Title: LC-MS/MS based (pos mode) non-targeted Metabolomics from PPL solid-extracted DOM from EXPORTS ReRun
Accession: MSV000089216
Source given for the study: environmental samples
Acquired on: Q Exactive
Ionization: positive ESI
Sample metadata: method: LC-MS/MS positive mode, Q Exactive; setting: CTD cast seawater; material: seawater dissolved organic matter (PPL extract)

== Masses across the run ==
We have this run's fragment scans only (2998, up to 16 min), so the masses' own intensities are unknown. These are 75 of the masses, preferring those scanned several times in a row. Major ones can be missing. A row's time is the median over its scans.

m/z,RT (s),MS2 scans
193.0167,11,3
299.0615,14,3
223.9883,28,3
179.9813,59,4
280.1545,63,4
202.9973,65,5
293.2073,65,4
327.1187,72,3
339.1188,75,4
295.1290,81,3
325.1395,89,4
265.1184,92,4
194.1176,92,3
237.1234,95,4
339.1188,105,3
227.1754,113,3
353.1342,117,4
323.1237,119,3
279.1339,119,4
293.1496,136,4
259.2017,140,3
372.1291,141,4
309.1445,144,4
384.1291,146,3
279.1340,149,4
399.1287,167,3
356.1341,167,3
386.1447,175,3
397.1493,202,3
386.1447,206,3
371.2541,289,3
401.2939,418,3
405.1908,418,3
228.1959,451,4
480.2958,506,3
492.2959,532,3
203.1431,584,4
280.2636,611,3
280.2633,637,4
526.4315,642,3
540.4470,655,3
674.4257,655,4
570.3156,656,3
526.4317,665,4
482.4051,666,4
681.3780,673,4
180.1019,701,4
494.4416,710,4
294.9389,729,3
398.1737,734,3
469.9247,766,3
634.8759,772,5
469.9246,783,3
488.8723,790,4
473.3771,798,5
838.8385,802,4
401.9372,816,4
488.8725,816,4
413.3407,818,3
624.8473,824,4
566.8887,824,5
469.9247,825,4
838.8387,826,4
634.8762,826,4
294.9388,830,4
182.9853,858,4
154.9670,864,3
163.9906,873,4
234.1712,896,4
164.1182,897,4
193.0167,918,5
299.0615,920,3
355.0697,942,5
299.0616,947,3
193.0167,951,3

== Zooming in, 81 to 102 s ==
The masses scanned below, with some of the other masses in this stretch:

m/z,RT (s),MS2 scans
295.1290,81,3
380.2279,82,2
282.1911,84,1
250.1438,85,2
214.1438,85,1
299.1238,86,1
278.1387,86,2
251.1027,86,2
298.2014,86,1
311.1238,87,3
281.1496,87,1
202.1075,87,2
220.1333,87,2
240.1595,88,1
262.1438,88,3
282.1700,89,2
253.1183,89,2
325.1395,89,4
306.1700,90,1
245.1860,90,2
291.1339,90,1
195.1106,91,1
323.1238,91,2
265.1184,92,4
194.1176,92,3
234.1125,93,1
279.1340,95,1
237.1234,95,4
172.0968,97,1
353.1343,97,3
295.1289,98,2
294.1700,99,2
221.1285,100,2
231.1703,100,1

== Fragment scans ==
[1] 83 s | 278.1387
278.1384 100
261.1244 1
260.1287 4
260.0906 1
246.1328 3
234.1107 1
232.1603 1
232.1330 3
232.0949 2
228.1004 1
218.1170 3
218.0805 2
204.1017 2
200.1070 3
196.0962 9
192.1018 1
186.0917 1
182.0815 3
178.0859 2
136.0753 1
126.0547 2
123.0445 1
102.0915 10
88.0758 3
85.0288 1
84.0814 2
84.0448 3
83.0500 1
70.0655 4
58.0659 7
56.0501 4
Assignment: The ion is C15H20NO4+. Confidence 0.99.

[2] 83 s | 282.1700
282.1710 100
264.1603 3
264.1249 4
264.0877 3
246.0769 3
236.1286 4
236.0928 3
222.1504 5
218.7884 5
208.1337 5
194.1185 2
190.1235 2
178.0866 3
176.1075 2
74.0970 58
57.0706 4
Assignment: Ion C15H24NO4+, likely [M+H]+ of C15H23NO4; structure open. Confidence 0.77.

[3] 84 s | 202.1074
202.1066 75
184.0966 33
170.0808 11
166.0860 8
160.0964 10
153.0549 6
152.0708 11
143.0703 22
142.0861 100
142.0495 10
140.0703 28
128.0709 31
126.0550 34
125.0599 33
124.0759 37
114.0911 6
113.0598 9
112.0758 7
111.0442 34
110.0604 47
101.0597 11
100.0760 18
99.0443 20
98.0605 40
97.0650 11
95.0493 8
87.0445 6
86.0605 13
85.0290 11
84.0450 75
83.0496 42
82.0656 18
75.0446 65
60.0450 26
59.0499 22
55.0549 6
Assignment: The ion is C9H16NO4+. Confidence 1.00.

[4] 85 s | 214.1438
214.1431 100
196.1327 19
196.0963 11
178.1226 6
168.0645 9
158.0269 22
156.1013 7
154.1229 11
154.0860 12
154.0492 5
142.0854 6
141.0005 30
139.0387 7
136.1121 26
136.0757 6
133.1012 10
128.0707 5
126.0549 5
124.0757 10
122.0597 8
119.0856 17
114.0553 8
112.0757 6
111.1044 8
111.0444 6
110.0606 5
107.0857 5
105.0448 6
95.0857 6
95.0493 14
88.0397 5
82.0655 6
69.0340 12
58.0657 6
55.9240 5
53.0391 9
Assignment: Neutral losses: H2O to 196.1327, 2 H2O to 178.1226, C2H4O2 to 154.1229. Ion C11H20NO3+, likely [M+H]+ of C11H19NO3; structure open. Confidence 0.81.

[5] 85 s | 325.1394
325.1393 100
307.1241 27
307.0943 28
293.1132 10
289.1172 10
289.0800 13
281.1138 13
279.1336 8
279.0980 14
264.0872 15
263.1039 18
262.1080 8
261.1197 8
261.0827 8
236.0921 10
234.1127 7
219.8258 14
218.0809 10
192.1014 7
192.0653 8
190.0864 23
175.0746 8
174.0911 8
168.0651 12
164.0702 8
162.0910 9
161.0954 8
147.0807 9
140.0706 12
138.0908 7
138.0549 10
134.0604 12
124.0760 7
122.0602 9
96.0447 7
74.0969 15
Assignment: Neutral losses: CH4O to 293.1132, CH2O2 to 279.1336, C2H6O to 279.0980, C8H13NO5 to 122.0602. Ion C15H21N2O6+, likely [M+H]+ of C15H20N2O6; structure open. Confidence 0.71.

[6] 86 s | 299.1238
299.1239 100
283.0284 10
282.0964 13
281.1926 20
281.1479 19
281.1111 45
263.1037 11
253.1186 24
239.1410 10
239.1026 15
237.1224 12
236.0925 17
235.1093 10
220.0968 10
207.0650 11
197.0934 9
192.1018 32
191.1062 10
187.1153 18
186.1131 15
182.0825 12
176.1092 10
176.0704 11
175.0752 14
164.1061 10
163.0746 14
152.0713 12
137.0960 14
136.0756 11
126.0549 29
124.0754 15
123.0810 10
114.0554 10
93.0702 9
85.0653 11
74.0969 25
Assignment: Neutral losses: 2 H2O to 263.1037, CH2O2 to 253.1186, C2H4O2 to 239.1026, CH2O2 + H2O to 235.1093. Ion C13H19N2O6+, likely [M+H]+ of C13H18N2O6; structure open. Confidence 0.79.

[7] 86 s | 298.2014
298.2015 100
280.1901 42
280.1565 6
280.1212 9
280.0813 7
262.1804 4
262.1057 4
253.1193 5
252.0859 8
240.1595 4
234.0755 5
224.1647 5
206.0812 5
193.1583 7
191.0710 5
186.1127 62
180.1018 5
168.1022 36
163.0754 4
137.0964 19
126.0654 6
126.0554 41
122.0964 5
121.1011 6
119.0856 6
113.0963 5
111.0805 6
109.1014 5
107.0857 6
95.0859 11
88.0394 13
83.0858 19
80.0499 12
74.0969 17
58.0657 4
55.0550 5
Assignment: The ion is C16H28NO4+. Confidence 1.00.

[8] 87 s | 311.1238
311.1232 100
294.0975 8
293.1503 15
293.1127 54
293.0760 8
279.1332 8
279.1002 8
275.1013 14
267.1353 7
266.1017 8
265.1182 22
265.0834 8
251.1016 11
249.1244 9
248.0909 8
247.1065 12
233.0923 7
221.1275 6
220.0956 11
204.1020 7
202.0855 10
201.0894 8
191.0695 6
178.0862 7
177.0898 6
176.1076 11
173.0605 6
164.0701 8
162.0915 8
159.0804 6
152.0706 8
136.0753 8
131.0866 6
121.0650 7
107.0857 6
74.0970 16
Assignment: Neutral losses: NH3 to 294.0975, CO2 to 267.1353, CH2O2 to 265.1182, C2H6O to 265.0834. The ion is C14H19N2O6+. Confidence 0.95.

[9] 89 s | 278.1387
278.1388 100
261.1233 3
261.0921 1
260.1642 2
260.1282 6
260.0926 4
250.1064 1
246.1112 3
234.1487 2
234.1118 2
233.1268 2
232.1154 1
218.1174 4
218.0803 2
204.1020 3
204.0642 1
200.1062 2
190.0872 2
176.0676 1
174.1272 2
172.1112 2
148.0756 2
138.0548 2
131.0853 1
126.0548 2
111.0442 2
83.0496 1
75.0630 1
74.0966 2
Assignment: Neutral losses: H2O to 260.1282, CO2 to 234.1487, C2H4O2 to 218.1174. Ion C15H20NO4+, likely [M+H]+ of C15H19NO4; structure open.

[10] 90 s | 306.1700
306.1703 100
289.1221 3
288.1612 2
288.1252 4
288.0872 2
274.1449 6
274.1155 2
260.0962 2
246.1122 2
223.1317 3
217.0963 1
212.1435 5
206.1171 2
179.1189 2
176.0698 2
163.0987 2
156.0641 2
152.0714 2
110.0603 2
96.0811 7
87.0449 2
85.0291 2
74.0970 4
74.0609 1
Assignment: Neutral losses: H2O to 288.1612, CH4O to 274.1449. Tentative composition C17H24NO4+. Confidence 0.72.

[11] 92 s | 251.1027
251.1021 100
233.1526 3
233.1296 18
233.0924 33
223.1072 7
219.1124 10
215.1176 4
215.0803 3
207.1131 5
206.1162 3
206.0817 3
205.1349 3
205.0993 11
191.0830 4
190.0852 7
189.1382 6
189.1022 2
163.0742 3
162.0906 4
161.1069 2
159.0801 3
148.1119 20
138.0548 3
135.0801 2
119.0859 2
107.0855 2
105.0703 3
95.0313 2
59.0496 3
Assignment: Neutral losses: H2O to 233.0924, CO2 to 207.1131, C2H4O2 to 191.0830. The ion is C12H15N2O4+. A better scan would help confirm this.

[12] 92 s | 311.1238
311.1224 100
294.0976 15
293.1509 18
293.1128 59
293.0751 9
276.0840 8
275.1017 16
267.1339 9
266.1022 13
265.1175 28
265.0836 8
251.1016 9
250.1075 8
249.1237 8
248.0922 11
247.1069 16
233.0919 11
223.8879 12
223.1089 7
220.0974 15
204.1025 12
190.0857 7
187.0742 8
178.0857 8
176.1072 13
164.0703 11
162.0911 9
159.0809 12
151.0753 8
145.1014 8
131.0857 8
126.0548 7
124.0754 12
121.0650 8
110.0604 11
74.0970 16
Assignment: Neutral losses: NH3 to 294.0976, CO2 to 267.1339, CH3NO to 266.1022, C2H6O to 265.0836. Fragments with one fitting formula: 145.1014 C11H13+, 131.0857 C10H11+, 121.0650 C8H9O+, 110.0604 C6H8NO+, 74.0970 C4H12N+. No formula scored well. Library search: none.

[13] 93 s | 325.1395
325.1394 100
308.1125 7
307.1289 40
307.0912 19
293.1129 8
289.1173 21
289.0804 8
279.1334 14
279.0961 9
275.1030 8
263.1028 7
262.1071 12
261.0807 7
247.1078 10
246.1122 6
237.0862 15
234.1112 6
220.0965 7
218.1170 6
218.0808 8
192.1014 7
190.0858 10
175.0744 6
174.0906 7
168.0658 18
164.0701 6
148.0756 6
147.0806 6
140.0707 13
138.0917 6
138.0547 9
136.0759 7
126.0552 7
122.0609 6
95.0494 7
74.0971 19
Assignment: Neutral losses: H2O to 307.1289, C8H13NO5 to 122.0609. Tentative composition C15H21N2O6+. Confidence 0.57.

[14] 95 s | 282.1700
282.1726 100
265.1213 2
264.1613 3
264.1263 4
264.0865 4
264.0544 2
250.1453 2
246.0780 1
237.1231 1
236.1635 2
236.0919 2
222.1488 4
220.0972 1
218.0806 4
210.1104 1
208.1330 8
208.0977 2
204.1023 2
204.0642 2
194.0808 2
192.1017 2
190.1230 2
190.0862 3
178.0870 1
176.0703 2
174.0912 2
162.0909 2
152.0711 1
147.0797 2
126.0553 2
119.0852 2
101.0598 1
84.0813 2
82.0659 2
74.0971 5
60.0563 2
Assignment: Neutral losses: H2O to 264.1613, CH4O to 250.1453, C2H4O2 to 222.1488. Fragments with one fitting formula: 152.0711 C8H10NO2+, 126.0553 C6H8NO2+, 101.0598 C5H9O2+, 84.0813 C5H10N+, 74.0971 C4H12N+. Possible markers: 84.0813 (lysine or pipecolate immonium). No formula scored well. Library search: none.

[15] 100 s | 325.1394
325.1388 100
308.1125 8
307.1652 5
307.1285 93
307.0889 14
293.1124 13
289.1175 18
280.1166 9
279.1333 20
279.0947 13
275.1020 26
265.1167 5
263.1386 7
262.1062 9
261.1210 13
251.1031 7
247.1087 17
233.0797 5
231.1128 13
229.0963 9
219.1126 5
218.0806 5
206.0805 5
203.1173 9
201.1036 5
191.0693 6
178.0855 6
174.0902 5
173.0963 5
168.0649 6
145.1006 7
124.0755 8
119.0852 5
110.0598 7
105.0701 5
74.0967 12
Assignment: The ion is C15H21N2O6+.

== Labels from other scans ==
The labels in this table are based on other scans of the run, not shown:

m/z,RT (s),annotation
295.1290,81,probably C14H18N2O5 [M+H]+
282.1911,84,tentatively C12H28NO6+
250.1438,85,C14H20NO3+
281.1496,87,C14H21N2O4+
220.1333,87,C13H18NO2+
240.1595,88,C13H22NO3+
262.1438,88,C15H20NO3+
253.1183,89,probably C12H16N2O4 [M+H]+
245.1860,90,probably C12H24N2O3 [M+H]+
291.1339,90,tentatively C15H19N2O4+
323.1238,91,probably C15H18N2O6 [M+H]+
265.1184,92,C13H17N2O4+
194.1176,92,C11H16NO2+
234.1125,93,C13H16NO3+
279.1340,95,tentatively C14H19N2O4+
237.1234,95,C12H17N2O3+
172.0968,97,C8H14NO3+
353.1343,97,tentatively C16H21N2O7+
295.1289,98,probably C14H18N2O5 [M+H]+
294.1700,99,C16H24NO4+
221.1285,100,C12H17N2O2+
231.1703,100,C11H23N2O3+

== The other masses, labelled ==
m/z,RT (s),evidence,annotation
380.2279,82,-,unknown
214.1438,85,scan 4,probably C11H19NO3 [M+H]+
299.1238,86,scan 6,probably C13H18N2O6 [M+H]+
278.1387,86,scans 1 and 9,probably C15H19NO4 [M+H]+
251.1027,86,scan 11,probably C12H15N2O4+
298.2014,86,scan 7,C16H28NO4+
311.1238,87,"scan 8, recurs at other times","C14H19N2O6+ (perhaps background, or a peak's tail)"
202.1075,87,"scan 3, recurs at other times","C9H16NO4+ (perhaps background, or a peak's tail)"
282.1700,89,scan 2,probably C15H23NO4 [M+H]+
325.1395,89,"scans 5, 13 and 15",probably C15H20N2O6 [M+H]+
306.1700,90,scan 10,tentatively C17H24NO4+
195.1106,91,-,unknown